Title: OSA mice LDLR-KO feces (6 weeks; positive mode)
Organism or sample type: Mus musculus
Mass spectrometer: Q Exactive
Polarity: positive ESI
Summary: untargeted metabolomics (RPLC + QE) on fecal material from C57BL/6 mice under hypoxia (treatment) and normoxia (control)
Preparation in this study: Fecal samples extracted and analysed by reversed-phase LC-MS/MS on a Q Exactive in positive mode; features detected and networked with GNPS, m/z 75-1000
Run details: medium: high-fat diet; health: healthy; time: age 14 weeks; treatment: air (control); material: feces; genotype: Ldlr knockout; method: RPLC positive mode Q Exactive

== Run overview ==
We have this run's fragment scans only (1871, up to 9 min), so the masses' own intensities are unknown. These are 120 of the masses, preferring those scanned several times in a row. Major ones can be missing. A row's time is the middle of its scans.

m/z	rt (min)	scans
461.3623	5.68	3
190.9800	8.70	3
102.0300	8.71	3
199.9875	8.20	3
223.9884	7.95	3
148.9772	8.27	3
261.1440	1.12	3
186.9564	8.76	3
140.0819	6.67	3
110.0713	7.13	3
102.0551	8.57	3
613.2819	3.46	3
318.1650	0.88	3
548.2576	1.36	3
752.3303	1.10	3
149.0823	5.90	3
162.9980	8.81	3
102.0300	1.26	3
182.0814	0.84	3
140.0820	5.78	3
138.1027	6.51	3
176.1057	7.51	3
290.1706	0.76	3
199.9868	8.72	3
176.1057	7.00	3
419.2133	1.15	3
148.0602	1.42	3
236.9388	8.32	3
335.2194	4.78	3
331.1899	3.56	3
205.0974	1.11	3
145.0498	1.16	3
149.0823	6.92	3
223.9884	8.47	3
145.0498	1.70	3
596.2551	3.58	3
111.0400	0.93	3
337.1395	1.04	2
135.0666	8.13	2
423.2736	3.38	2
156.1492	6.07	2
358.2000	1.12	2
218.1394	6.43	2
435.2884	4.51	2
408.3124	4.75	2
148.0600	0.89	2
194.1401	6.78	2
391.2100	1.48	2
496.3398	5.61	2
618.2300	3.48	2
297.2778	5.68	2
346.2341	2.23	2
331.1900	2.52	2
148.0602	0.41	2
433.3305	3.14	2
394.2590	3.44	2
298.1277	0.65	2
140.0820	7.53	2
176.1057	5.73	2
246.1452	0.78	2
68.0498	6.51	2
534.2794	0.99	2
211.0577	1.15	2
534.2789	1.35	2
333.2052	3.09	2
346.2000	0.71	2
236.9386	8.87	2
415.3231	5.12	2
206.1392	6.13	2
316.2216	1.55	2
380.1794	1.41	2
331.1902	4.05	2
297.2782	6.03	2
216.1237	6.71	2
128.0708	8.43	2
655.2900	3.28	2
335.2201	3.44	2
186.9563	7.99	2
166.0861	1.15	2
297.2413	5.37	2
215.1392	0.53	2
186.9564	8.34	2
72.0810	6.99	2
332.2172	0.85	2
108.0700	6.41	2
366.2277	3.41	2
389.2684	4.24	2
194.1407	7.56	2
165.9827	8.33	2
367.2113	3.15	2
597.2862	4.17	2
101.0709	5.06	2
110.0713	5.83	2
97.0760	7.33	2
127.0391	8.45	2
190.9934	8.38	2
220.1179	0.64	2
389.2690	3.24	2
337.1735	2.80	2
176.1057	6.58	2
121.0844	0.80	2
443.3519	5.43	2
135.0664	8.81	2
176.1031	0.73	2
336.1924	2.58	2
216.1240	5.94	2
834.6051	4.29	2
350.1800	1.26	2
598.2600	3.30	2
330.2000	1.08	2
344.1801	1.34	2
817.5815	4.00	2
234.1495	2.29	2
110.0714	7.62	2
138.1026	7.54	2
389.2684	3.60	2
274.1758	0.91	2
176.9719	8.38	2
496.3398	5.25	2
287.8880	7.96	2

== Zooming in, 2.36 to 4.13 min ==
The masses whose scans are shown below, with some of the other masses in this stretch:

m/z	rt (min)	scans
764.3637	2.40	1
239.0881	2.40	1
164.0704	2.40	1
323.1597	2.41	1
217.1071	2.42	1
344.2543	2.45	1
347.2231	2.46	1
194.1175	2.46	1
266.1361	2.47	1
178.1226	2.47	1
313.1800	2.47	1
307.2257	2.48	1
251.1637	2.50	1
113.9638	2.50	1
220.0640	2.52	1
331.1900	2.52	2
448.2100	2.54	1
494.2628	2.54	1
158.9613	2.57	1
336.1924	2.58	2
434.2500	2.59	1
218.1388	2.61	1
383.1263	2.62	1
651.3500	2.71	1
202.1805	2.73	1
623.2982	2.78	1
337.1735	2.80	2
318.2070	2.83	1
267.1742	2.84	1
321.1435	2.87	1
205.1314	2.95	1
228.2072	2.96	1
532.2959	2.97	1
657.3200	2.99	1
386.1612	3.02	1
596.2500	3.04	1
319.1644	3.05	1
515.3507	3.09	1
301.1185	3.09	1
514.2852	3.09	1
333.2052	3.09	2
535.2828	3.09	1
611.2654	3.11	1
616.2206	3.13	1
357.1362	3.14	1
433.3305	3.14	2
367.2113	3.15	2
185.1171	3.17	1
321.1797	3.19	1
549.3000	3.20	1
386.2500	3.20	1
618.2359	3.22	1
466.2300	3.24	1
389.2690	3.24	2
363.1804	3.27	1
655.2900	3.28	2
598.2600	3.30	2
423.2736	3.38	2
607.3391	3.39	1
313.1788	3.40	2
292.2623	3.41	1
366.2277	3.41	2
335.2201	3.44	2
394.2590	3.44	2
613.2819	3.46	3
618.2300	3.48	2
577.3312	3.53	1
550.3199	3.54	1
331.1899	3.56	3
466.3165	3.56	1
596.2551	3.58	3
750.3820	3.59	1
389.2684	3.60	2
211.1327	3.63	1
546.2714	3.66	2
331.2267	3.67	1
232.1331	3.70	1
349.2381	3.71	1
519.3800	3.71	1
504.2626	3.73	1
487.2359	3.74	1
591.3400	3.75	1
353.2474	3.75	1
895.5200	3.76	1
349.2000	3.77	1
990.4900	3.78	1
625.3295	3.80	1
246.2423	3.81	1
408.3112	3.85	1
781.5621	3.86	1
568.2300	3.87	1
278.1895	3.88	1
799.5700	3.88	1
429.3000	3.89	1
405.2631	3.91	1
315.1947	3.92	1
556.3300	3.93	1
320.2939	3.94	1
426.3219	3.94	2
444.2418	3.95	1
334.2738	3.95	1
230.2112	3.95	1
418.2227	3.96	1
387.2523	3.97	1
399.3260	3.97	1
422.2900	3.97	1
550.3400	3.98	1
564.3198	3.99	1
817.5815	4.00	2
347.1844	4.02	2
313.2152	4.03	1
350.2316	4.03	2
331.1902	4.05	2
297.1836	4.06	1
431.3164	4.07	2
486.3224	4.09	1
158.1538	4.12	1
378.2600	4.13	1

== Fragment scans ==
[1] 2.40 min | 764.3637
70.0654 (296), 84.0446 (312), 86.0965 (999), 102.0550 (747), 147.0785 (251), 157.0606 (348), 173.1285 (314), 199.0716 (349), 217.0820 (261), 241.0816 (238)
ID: Likely formula C31H53N7O15 ([M+H]+, ion C31H54N7O15+). (p = 0.88).
Peak assignments:
70.0654 = C4H8N+
84.0446 = C4H6NO+
86.0965 = C5H12N+
102.0550 = C4H8NO2+
147.0785 = C8H9N3+•
157.0606 = C6H9N2O3+
173.1285 = C8H17N2O2+

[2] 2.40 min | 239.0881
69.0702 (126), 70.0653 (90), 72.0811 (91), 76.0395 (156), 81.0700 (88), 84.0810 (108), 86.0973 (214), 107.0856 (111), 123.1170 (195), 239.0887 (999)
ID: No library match. Formula: undetermined. Fragments with one fitting formula: 107.0856 C8H11+, 81.0700 C6H9+, 76.0395 C2H6NO2+, 69.0702 C5H9+.

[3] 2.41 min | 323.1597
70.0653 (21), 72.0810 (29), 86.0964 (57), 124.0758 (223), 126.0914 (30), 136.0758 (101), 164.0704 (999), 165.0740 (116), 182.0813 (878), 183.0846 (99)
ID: Tentative composition C16H23N2O5+. (p = 0.51).
Peak assignments:
86.0964 = C5H12N+
124.0758 = C7H10NO+
136.0758 = C8H10NO+
164.0704 = C9H10NO2+
182.0813 = C9H12NO3+

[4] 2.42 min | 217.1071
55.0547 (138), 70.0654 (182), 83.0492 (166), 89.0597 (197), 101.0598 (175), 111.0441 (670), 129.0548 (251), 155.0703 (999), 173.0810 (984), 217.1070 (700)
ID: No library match. Formula: undetermined. Losses from the precursor: C6H10O5 to 55.0547. Fragments with one fitting formula: 89.0597 C4H9O2+, 70.0654 C4H8N+, 55.0547 C4H7+.

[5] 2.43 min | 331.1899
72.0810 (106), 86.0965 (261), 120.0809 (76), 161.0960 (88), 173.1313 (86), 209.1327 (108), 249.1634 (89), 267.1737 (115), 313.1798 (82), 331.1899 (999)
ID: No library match. Formula: undetermined. Losses from the precursor: H2O to 313.1798, CH2O2 + H2O to 267.1737. Fragments with one fitting formula: 120.0809 C8H10N+, 86.0965 C5H12N+, 72.0810 C4H10N+.

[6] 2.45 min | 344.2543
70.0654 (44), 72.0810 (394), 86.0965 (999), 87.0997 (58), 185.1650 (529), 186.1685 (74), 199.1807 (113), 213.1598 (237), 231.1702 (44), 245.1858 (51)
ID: Likely formula C17H33N3O4 ([M+H]+, ion C17H34N3O4+). (p = 0.99). Likely class: Polypeptides.
Ranked candidates for C17H33N3O4 [M+H]+:
6% Val-Ile-Ile, CCC(C)C(NC(=O)C(NC(=O)C(N)C(C)C)C(C)CC)C(=O)O
4% Val-Ile-Leu, CCC(C)C(NC(=O)C(N)C(C)C)C(=O)NC(CC(C)C)C(=O)O
3% Val-Leu-Ile, CCC(C)C(NC(=O)C(CC(C)C)NC(=O)C(N)C(C)C)C(=O)O
87% none of these
Peak assignments:
70.0654 = C4H8N+
72.0810 = C4H10N+
86.0965 = C5H12N+
185.1650 = C10H21N2O+
199.1807 = C11H23N2O+
213.1598 = C11H21N2O2+
231.1702 = C11H23N2O3+
245.1858 = C12H25N2O3+ (loss of C5H9NO)

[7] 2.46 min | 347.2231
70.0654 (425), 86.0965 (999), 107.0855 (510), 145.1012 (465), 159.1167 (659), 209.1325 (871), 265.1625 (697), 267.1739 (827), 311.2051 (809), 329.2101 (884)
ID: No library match. Formula: undetermined. Fragments with one fitting formula: 159.1167 C12H15+, 145.1012 C11H13+, 107.0855 C8H11+, 86.0965 C5H12N+, 70.0654 C4H8N+.

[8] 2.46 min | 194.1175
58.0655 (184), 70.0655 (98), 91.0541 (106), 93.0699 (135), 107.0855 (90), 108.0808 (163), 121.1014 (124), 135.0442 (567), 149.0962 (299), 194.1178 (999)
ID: Likely formula C11H15NO2 ([M+H]+, ion C11H16NO2+). (p = 0.82).
Peak assignments:
58.0655 = C3H8N+
70.0655 = C4H8N+
91.0541 = C7H7+
93.0699 = C7H9+
107.0855 = C8H11+ (loss of C3H5NO2)
108.0808 = C7H10N+ (loss of C4H6O2)
121.1014 = C9H13+ (loss of C2H3NO2)
135.0442 = C8H7O2+ (loss of C3H9N)
149.0962 = C10H13O+ (loss of CH3NO)
194.1178 = C11H16NO2+ (precursor)

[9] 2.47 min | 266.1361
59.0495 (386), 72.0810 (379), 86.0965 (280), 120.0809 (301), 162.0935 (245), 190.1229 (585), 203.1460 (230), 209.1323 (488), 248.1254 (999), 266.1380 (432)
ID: Tentative composition C14H20NO4+. A better scan would help confirm this.

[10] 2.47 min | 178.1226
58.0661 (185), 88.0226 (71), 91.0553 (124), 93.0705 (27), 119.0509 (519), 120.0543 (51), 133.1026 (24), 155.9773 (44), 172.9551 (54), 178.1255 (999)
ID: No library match. Formula: undetermined. Fragments with one fitting formula: 93.0705 C7H9+, 91.0553 C7H7+, 58.0661 C3H8N+.

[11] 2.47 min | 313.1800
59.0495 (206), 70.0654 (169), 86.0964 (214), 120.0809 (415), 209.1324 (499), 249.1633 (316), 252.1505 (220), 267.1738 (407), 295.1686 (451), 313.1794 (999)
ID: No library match. Formula: undetermined. Losses from the precursor: H2O to 295.1686, CH2O2 to 267.1738, CH2O2 + H2O to 249.1633. Fragments with one fitting formula: 120.0809 C8H10N+, 86.0964 C5H12N+, 70.0654 C4H8N+, 59.0495 C3H7O+.

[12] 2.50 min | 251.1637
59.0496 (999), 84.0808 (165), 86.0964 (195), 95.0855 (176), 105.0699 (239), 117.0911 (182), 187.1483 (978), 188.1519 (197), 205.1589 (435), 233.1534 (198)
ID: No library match. Formula: undetermined. Losses from the precursor: H2O to 233.1534, CH2O2 to 205.1589, CH2O2 + H2O to 187.1483. Fragments with one fitting formula: 105.0699 C8H9+, 95.0855 C7H11+, 86.0964 C5H12N+, 84.0808 C5H10N+, 59.0496 C3H7O+.

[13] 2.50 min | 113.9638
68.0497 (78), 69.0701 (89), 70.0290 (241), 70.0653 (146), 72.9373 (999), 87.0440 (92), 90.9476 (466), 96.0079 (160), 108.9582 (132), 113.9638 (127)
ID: Probably not a sample metabolite as such: iron adduct ion, FeC2H4NO+. (p = 0.97)

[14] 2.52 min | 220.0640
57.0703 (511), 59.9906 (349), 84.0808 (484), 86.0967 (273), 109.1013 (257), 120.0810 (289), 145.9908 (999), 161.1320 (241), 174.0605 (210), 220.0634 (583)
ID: Tentative composition C8H14NO4S+. (p = 0.54).
Peak assignments:
57.0703 = C4H9+
59.9906 = CH2NS+
84.0808 = C5H10N+
86.0967 = C5H12N+
109.1013 = C8H13+
120.0810 = C8H10N+
145.9908 = C4H4NO3S+ (loss of C4H10O)
220.0634 = C8H14NO4S+ (precursor)

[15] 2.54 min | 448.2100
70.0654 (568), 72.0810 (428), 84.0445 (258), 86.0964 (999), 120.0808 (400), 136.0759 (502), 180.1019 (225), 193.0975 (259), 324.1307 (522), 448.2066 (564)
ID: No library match. Candidate ion formulas, none certain: C22H30N3O7+ 0.08. Fragments with one fitting formula: 120.0808 C8H10N+, 86.0964 C5H12N+, 84.0445 C4H6NO+, 72.0810 C4H10N+, 70.0654 C4H8N+.

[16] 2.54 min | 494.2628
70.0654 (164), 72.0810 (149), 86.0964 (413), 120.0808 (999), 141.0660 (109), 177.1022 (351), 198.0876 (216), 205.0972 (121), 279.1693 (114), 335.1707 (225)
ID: Tentative composition C23H36N5O7+. (p = 0.69).
Peak assignments:
70.0654 = C4H8N+
72.0810 = C4H10N+
86.0964 = C5H12N+
120.0808 = C8H10N+
141.0660 = C6H9N2O2+
177.1022 = C10H13N2O+
198.0876 = C8H12N3O3+
205.0972 = C11H13N2O2+
279.1693 = C15H23N2O3+
335.1707 = C16H23N4O4+

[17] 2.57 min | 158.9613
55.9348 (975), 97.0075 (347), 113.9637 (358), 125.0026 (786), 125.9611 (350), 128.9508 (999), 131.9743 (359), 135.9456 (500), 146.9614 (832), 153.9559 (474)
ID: Reads as salt cluster ion. (p = 0.80)

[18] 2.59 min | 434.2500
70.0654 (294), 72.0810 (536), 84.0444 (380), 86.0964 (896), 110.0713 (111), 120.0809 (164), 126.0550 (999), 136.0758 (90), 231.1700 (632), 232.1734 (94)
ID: Likely formula C19H35N3O8 ([M+H]+, ion C19H36N3O8+). (p = 0.87).
Peak assignments:
70.0654 = C4H8N+
72.0810 = C4H10N+
84.0444 = C4H6NO+
86.0964 = C5H12N+
110.0713 = C5H8N3+
120.0809 = C8H10N+
126.0550 = C6H8NO2+
136.0758 = C8H10NO+
231.1700 = C11H23N2O3+

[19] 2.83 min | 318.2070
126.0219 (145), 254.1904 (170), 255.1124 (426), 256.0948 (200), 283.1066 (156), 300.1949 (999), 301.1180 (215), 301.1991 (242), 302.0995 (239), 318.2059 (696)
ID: Tentative composition C19H28NO3+.

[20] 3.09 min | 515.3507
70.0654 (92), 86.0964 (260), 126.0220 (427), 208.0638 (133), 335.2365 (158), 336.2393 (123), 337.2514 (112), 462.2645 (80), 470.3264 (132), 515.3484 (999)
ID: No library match. Candidate ion formulas, none certain: C27H51N2O5S+ 0.23. Fragments with one fitting formula: 86.0964 C5H12N+, 70.0654 C4H8N+.

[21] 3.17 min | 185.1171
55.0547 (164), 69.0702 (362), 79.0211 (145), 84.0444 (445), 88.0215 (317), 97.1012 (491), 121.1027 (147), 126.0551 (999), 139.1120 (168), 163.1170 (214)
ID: Composition C10H17O3+; not identified further. Some main peaks are unassigned, so the spectrum may be mixed.

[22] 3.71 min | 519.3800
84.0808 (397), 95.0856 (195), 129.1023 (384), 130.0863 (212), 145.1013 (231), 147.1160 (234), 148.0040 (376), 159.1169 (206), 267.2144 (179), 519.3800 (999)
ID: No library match. Formula: undetermined. Fragments with one fitting formula: 159.1169 C12H15+, 145.1013 C11H13+, 95.0856 C7H11+, 84.0808 C5H10N+.

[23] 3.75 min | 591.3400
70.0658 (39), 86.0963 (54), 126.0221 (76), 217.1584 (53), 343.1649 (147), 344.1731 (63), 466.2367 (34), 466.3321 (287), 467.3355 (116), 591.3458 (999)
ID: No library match. Formula: undetermined. Fragments with one fitting formula: 86.0963 C5H12N+, 70.0658 C4H8N+.

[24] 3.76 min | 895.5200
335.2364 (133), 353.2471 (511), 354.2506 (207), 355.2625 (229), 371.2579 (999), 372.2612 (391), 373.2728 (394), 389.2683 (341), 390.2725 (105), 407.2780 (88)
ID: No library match. Formula: undetermined.

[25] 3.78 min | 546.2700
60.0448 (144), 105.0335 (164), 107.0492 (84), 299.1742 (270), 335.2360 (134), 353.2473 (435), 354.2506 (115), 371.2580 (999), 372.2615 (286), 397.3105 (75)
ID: Tentative composition C26H44NO9S+. (p = 0.52).
Peak assignments:
105.0335 = C7H5O+
107.0492 = C7H7O+
299.1742 = C15H25NO5+•
335.2360 = C24H31O+
353.2473 = C24H33O2+
371.2580 = C24H35O3+

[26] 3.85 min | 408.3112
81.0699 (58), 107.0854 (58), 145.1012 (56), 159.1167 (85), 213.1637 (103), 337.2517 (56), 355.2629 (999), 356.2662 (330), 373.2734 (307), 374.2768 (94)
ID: Tentatively 7alpha-hydroxy-3-oxo-5beta-cholan-24-oate, CC(CCC(=O)O)C1CCC2C3C(O)CC4CC(=O)CCC4(C)C3CCC12C or a related isomer (C24H38O4, [M+NH4]+). (p = 0.69). Likely class: Steroids and steroid derivatives.
Peak assignments:
81.0699 = C6H9+
107.0854 = C8H11+
145.1012 = C11H13+
159.1167 = C12H15+
213.1637 = C16H21+
337.2517 = C24H33O+
355.2629 = C24H35O2+ (loss of 2 H2O + NH3)
373.2734 = C24H37O3+ (loss of H2O + NH3)

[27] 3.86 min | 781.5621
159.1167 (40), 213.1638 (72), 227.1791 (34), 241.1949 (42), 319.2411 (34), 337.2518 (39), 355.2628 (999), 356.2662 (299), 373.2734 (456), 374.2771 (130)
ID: Appears at about the same time as scan 26, and together they fit one molecule, C24H38O4, as [M+NH4]+ there and [2M+H]+ here. That would make the ion C48H77O8+.
Peak assignments:
213.1638 = C16H21+
241.1949 = C18H25+
355.2628 = C24H35O2+
373.2734 = C24H37O3+

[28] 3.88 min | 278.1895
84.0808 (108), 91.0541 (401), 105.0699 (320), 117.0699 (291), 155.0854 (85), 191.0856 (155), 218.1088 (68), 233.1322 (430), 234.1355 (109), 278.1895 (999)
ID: Neutral formula C20H23N ([M+H]+); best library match Amitriptyline, SMILES CN(C)CCC=C1c2ccccc2CCc2ccccc21. Regioisomers cannot be ruled out by MS2. Belongs to Dibenzocycloheptenes.
Peak assignments:
84.0808 = C5H10N+
91.0541 = C7H7+ benzyl/tropylium
105.0699 = C8H9+
117.0699 = C9H9+
155.0854 = C12H11+
191.0856 = C15H11+ (loss of C5H13N)
218.1088 = C17H14+•
233.1322 = C18H17+ (loss of C2H7N)
278.1895 = C20H24N+ (precursor)

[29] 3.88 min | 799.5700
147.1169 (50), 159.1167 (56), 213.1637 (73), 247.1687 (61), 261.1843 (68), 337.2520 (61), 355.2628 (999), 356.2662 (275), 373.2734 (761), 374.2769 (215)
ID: Composition C48H79O9+; not identified further. Another ion of the same compound would help confirm this. (p = 0.93).
Peak assignments:
147.1169 = C11H15+
159.1167 = C12H15+
213.1637 = C16H21+
247.1687 = C16H23O2+
261.1843 = C17H25O2+
337.2520 = C24H33O+
355.2628 = C24H35O2+
373.2734 = C24H37O3+

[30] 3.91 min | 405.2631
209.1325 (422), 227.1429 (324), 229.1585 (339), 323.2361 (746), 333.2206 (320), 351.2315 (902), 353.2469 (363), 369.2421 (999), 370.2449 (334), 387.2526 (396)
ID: Likely formula C24H36O5 ([M+H]+, ion C24H37O5+). (p = 0.93). Likely class: Steroids and steroid derivatives.
Ranked candidates for C24H36O5 [M+H]+:
10% 7beta-hydroxy-3,12-dioxo-5beta-cholan-24-oate, CC(CCC(=O)O)C1CCC2C3C(O)CC4CC(=O)CCC4(C)C3CC(=O)C12C
90% none of these
Peak assignments:
209.1325 = C16H17+
227.1429 = C16H19O+
229.1585 = C16H21O+
323.2361 = C23H31O+
333.2206 = C24H29O+
351.2315 = C24H31O2+ (loss of 3 H2O)
369.2421 = C24H33O3+ (loss of 2 H2O)
387.2526 = C24H35O4+ (loss of H2O)

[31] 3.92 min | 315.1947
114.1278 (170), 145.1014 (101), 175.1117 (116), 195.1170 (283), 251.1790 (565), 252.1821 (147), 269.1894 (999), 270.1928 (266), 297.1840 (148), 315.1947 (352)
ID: Composition C20H27O3+; not identified further. (p = 1.00). Likely class: Prenol lipids. Possibly formed in the source.
Peak assignments:
145.1014 = C11H13+
175.1117 = C12H15O+
195.1170 = C15H15+
251.1790 = C19H23+ (loss of CH2O2 + H2O)
269.1894 = C19H25O+ (loss of CH2O2)
297.1840 = C20H25O2+ (loss of H2O)
315.1947 = C20H27O3+ (precursor)

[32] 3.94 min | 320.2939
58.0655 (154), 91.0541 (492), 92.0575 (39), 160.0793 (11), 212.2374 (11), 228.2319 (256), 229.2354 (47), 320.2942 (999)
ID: Likely formula C21H38NO ([M]+, ion C21H38NO+). (p = 0.95). Likely class: Benzene and substituted derivatives.
Ranked candidates for C21H38NO [M]+:
48% benzyl-(12-hydroxydodecyl)-dimethylazanium, C[N+](C)(CCCCCCCCCCCCO)Cc1ccccc1
12% benzyl-(2-hydroxydodecyl)-dimethylazanium, CCCCCCCCCCC(O)C[N+](C)(C)Cc1ccccc1
10% benzyl-(11-hydroxydodecyl)-dimethylazanium, CC(O)CCCCCCCCCC[N+](C)(C)Cc1ccccc1
30% none of these
Peak assignments:
58.0655 = C3H8N+
91.0541 = C7H7+
228.2319 = C14H30NO+ (loss of C7H8)
320.2942 = C21H38NO+ (precursor)

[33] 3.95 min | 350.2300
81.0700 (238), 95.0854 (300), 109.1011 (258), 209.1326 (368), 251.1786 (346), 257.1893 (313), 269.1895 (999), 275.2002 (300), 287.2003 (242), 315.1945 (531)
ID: Likely formula C20H28O4 ([M+NH4]+, ion C20H32NO4+). (p = 0.93).
Ranked candidates for C20H28O4 [M+NH4]+:
19% CC(C)(O)c1ccc2c(c1)C(O)CC1C(C)(C(=O)O)CCCC21C
12% CC(CO)c1ccc2c(c1)C(O)CC1C(C)(C(=O)O)CCCC21C
4% 1beta,7beta-Dihydroxydehydroabietic acid, CC(C)c1ccc2c(c1)C(O)CC1C(C)(C(=O)O)CCC(O)C21C
65% none of these
Peak assignments:
81.0700 = C6H9+
95.0854 = C7H11+
109.1011 = C8H13+
251.1786 = C19H23+
257.1893 = C18H25O+ (loss of C2H7NO3)
269.1895 = C19H25O+
275.2002 = C18H27O2+ (loss of C2H5NO2)
287.2003 = C19H27O2+ (loss of CH5NO2)
315.1945 = C20H27O3+ (loss of H2O + NH3)

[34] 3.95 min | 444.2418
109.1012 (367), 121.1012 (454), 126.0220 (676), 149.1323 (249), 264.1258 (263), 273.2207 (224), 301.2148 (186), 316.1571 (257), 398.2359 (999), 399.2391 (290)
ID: Likely formula C22H37NO6S ([M+H]+, ion C22H38NO6S+). (p = 0.86). Likely class: Prenol lipids.
Peak assignments:
109.1012 = C8H13+
121.1012 = C9H13+
126.0220 = C2H8NO3S+
149.1323 = C11H17+
264.1258 = C11H22NO4S+
273.2207 = C19H29O+
301.2148 = C20H29O2+
316.1571 = C15H26NO4S+
398.2359 = C21H36NO4S+ (loss of CH2O2)

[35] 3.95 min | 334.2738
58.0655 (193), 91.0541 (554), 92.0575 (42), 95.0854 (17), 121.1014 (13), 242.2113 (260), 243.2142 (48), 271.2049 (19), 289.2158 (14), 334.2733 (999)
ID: Likely formula C21H36NO2 ([M]+, ion C21H36NO2+). (p = 0.94). Likely class: Benzene and substituted derivatives.
Ranked candidates for C21H36NO2 [M]+:
22% C[N+](C)(CCCCCCCCCCCC(=O)O)Cc1ccccc1 (in silico)
78% none of these
Peak assignments:
58.0655 = C3H8N+
91.0541 = C7H7+
242.2113 = C14H28NO2+ (loss of C7H8)
334.2733 = C21H36NO2+ (precursor)

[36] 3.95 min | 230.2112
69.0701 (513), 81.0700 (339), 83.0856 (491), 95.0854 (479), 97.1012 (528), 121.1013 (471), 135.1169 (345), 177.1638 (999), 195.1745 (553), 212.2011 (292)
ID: Composition C13H28NO2+; not identified further. (p = 0.99). Likely class: Fatty Acyls.
Peak assignments:
69.0701 = C5H9+
81.0700 = C6H9+
83.0856 = C6H11+
95.0854 = C7H11+
97.1012 = C7H13+
121.1013 = C9H13+
135.1169 = C10H15+
177.1638 = C13H21+ (loss of 2 H2O + NH3)
195.1745 = C13H23O+ (loss of H2O + NH3)
212.2011 = C13H26NO+ (loss of H2O)

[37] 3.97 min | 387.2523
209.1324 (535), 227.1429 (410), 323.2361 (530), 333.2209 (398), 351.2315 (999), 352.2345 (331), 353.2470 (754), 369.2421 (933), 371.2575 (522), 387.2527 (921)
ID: Appears at about the same time as scan 30, and together they fit one molecule, C24H36O5, as [M+H]+ there and [M+H-H2O]+ here. That would make the ion C24H35O4+.
Peak assignments:
209.1324 = C16H17+
227.1429 = C16H19O+
323.2361 = C23H31O+ (loss of CH2O2 + H2O)
333.2209 = C24H29O+ (loss of 3 H2O)
351.2315 = C24H31O2+ (loss of 2 H2O)
369.2421 = C24H33O3+ (loss of H2O)
387.2527 = C24H35O4+ (precursor)

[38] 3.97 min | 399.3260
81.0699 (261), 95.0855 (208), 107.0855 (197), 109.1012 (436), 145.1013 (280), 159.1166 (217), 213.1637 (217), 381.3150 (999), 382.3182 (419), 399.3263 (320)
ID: Composition C27H43O2+; not identified further. (p = 1.00). Likely class: Steroids and steroid derivatives.
Peak assignments:
81.0699 = C6H9+
95.0855 = C7H11+
107.0855 = C8H11+
109.1012 = C8H13+
145.1013 = C11H13+
159.1166 = C12H15+
213.1637 = C16H21+
381.3150 = C27H41O+ (loss of H2O)
399.3263 = C27H43O2+ (precursor)

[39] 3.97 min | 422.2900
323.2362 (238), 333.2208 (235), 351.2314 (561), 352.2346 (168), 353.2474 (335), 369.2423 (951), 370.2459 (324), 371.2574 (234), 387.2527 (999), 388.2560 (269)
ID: Appears at about the same time as scan 30, and the two masses fit one molecule, C24H36O5, as [M+H]+ there and [M+NH4]+ here. Tentatively 3a-7,12-diketo-cholanic-acid, CC(CCC(=O)O)C1CCC2C3C(=O)CC4CC(O)CCC4(C)C3CC(=O)C12C or a related isomer (C24H36O5, [M+NH4]+). (p = 0.51). Likely class: Steroids and steroid derivatives.
Ranked candidates for C24H36O5 [M+NH4]+:
27% 3a-7,12-diketo-cholanic-acid, CC(CCC(=O)O)C1CCC2C3C(=O)CC4CC(O)CCC4(C)C3CC(=O)C12C
9% 3alpha,12alpha-Dihydroxy-6-oxo-5beta-chol-7-en-24-oic Acid, CC(CCC(=O)O)C1CCC2C3=CC(=O)C4CC(O)CCC4(C)C3CC(O)C21C
64% none of these
Peak assignments:
323.2362 = C23H31O+
333.2208 = C24H29O+
351.2314 = C24H31O2+
369.2423 = C24H33O3+ (loss of 2 H2O + NH3)
387.2527 = C24H35O4+ (loss of H2O + NH3)

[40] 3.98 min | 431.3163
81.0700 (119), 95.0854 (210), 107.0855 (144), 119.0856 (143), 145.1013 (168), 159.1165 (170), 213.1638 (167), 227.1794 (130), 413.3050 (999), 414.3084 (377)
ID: Composition C27H43O4+; not identified further. (p = 1.00). Likely class: Steroids and steroid derivatives.
Peak assignments:
81.0700 = C6H9+
95.0854 = C7H11+
107.0855 = C8H11+
119.0856 = C9H11+
145.1013 = C11H13+
159.1165 = C12H15+
213.1638 = C16H21+
227.1794 = C17H23+
413.3050 = C27H41O3+ (loss of H2O)

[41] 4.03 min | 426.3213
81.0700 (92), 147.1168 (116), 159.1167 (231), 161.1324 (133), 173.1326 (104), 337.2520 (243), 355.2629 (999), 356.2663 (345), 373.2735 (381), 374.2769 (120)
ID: cholic acid, CC(CCC(=O)O)C1CCC2C3C(O)CC4CC(O)CCC4(C)C3CC(O)C12C or a close isomer (C24H40O5, [M+NH4]+). (p = 0.98). Likely class: Steroids and steroid derivatives.
Ranked candidates for C24H40O5 [M+NH4]+:
45% cholic acid, CC(CCC(=O)O)C1CCC2C3C(O)CC4CC(O)CCC4(C)C3CC(O)C12C
10% Muricholic acid, CC(CCC(=O)O)C1CCC2C3C(O)C(O)C4CC(O)CCC4(C)C3CCC12C
7% CC(CCC(=O)O)C1C(O)CC2C3C(O)CC4CCCCC4(C)C3CC(O)C21C
5% CC(CCC(=O)O)C1CC(O)C2C3CCC4CC(O)CCC4(C)C3C(O)CC12C
4% 1,3,12-Trihydroxycholan-24-oic acid, CC(CCC(=O)O)C1CCC2C3CCC4CC(O)CC(O)C4(C)C3CC(O)C12C
29% none of these
Peak assignments:
81.0700 = C6H9+
147.1168 = C11H15+
159.1167 = C12H15+
161.1324 = C12H17+
173.1326 = C13H17+
337.2520 = C24H33O+
355.2629 = C24H35O2+
373.2735 = C24H37O3+ (loss of 2 H2O + NH3)

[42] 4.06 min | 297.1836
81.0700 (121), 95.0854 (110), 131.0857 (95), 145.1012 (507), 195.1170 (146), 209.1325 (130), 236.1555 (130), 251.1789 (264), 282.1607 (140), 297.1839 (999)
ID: Elutes with scan 33, and the two masses fit one molecule, C20H28O4, as [M+NH4]+ there and [M+H-2H2O]+ here. So this ion is probably C20H25O2+.
Peak assignments:
81.0700 = C6H9+
95.0854 = C7H11+
131.0857 = C10H11+
145.1012 = C11H13+
195.1170 = C15H15+
209.1325 = C16H17+ (loss of C4H8O2)
236.1555 = C18H20+•
251.1789 = C19H23+ (loss of CH2O2)
282.1607 = C19H22O2+•
297.1839 = C20H25O2+ (precursor)

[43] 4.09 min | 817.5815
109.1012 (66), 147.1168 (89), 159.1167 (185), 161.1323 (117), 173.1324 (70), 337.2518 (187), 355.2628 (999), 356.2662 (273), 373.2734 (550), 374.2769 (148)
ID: Elutes with scan 41, and together they fit one molecule, C24H40O5, as [M+NH4]+ there and [2M+H]+ here. That would make the ion C48H81O10+.
Peak assignments:
109.1012 = C8H13+
147.1168 = C11H15+
159.1167 = C12H15+
161.1323 = C12H17+
173.1324 = C13H17+
337.2518 = C24H33O+
355.2628 = C24H35O2+
373.2734 = C24H37O3+

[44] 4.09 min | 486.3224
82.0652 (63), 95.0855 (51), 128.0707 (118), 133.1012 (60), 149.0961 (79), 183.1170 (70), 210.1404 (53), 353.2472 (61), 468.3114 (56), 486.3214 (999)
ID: Composition C29H44NO5+; not identified further. (p = 0.98).
Peak assignments:
82.0652 = C5H8N+
95.0855 = C7H11+
128.0707 = C6H10NO2+
133.1012 = C10H13+
149.0961 = C10H13O+
183.1170 = C14H15+
210.1404 = C16H18+•
353.2472 = C24H33O2+
468.3114 = C29H42NO4+ (loss of H2O)
486.3214 = C29H44NO5+ (precursor)

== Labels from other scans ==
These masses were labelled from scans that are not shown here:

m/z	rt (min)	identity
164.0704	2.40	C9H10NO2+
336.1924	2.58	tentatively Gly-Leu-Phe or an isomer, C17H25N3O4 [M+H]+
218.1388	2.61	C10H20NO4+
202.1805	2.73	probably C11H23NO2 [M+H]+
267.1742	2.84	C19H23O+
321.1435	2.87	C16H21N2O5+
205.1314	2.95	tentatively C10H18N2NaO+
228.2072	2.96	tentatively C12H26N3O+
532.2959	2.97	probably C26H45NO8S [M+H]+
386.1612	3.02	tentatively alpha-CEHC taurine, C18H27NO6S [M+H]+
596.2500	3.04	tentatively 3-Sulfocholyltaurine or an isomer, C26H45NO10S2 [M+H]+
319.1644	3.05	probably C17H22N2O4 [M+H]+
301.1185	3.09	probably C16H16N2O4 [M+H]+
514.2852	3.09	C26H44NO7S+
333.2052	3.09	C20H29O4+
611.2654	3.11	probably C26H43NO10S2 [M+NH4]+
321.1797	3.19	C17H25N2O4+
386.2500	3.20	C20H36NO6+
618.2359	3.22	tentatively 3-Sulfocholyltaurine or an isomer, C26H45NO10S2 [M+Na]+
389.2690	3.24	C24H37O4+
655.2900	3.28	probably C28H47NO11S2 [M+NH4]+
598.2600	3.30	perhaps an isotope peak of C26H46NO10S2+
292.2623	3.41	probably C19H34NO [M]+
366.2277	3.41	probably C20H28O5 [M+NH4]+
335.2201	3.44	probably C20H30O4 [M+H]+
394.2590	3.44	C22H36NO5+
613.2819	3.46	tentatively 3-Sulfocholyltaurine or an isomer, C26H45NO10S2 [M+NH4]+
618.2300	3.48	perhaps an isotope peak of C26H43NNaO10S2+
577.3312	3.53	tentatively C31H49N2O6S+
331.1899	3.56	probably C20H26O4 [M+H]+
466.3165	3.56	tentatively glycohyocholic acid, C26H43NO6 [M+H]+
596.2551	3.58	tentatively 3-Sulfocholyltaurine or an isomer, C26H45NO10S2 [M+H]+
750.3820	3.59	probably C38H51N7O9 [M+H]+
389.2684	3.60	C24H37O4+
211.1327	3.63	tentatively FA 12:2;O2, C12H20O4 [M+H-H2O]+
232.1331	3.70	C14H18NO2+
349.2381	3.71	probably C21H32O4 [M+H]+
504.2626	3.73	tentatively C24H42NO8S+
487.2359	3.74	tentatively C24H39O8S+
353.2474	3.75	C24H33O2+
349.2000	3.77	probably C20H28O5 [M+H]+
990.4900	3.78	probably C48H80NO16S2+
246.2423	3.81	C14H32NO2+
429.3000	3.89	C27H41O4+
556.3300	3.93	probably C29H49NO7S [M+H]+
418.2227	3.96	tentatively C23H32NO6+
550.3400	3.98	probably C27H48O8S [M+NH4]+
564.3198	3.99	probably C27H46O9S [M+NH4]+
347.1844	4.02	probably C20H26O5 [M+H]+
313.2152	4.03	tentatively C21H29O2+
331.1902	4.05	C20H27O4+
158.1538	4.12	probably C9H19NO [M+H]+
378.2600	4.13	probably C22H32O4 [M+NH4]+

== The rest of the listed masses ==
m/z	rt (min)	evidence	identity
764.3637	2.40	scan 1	probably C31H53N7O15 [M+H]+
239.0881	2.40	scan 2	unlabelled
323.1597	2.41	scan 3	tentatively C16H23N2O5+
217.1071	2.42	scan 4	unlabelled
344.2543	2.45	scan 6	probably C17H33N3O4 [M+H]+
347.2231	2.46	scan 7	unlabelled
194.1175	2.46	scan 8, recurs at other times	probably C11H15NO2 [M+H]+ (perhaps background, or a peak's tail)
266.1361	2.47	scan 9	tentatively C14H20NO4+
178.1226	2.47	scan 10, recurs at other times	unlabelled (perhaps background, or a peak's tail)
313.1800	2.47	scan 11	unlabelled
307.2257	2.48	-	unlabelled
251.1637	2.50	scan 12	unlabelled
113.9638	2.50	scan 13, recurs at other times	probably an iron adduct ion (perhaps background, or a peak's tail)
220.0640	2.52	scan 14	tentatively C8H14NO4S+
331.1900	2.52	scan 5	unlabelled
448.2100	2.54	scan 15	unlabelled
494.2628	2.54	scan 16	tentatively C23H36N5O7+
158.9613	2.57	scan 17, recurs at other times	probably a salt cluster ion (perhaps background, or a peak's tail)
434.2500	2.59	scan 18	probably C19H35N3O8 [M+H]+
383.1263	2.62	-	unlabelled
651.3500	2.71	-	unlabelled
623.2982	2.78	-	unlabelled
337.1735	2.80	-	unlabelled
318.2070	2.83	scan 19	tentatively C19H28NO3+
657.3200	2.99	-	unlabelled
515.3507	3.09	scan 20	unlabelled
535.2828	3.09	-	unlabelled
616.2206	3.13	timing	probably [M+Na]+ of the molecule that gives 611.2654 (C26H43NO10S2)
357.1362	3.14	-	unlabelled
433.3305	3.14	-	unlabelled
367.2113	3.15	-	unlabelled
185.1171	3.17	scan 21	probably C10H17O3+ (the spectrum may be mixed)
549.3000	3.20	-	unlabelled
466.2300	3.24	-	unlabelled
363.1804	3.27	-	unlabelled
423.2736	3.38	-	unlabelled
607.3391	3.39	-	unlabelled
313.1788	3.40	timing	probably [M+H-2H2O]+ of the molecule that gives 366.2277 (C20H28O5)
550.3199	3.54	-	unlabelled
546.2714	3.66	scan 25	tentatively C26H44NO9S+
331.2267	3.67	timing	probably [M+H-H2O]+ of the molecule that gives 349.2381 (C21H32O4)
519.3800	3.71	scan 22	unlabelled
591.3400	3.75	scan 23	unlabelled
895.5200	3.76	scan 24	unlabelled
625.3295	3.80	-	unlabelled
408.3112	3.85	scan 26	tentatively 7alpha-hydroxy-3-oxo-5beta-cholan-24-oate or an isomer, C24H38O4 [M+NH4]+
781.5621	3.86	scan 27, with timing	probably [2M+H]+ of the molecule that gives 408.3112 (tentatively 7alpha-hydroxy-3-oxo-5beta-cholan-24-oate or an isomer)
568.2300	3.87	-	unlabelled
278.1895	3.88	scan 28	putatively Amitriptyline, C20H23N [M+H]+
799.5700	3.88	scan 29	probably C48H79O9+
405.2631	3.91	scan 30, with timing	probably [M+H]+ of the molecule that gives 422.2900 (tentatively 3a-7,12-diketo-cholanic-acid or an isomer)
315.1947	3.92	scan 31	C20H27O3+
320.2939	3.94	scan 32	probably C21H38NO [M]+
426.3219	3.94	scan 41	cholic acid or an isomer, C24H40O5 [M+NH4]+
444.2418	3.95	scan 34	probably C22H37NO6S [M+H]+
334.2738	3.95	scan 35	probably C21H36NO2 [M]+
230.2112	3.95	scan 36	C13H28NO2+
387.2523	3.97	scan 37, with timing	probably [M+H-H2O]+ of the molecule that gives 422.2900 (tentatively 3a-7,12-diketo-cholanic-acid or an isomer)
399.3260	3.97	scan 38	C27H43O2+
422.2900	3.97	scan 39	tentatively 3a-7,12-diketo-cholanic-acid or an isomer, C24H36O5 [M+NH4]+
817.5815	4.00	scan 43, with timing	probably [2M+H]+ of the molecule that gives 426.3219 (cholic acid or an isomer)
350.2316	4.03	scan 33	probably C20H28O4 [M+NH4]+
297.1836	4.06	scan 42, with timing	probably [M+H-2H2O]+ of the molecule that gives 350.2316 (C20H28O4)
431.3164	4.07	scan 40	C27H43O4+
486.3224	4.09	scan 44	C29H44NO5+

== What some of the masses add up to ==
- At 3.11 min, 2 masses probably come from one molecule, C26H43NO10S2: 611.2654 [M+NH4]+ and 616.2206 [M+Na]+.
- At 3.41 min, 2 masses probably come from one molecule, C20H28O5: 366.2277 [M+NH4]+ and 313.1788 [M+H-2H2O]+.
- At 3.71 min, 2 masses probably come from one molecule, C21H32O4: 349.2381 [M+H]+ and 331.2267 [M+H-H2O]+.
- At 3.85 min, 2 masses probably come from one molecule, tentatively 7alpha-hydroxy-3-oxo-5beta-cholan-24-oate or an isomer (C24H38O4): 408.3112 [M+NH4]+ and 781.5621 [2M+H]+.
- At 3.94 min, 2 masses probably come from one molecule, cholic acid or an isomer (C24H40O5): 426.3219 [M+NH4]+ and 817.5815 [2M+H]+.
- At 3.97 min, 3 masses probably come from one molecule, tentatively 3a-7,12-diketo-cholanic-acid or an isomer (C24H36O5): 422.2900 [M+NH4]+, 405.2631 [M+H]+ and 387.2523 [M+H-H2O]+.
- At 4.03 min, 2 masses probably come from one molecule, C20H28O4: 350.2316 [M+NH4]+ and 297.1836 [M+H-2H2O]+.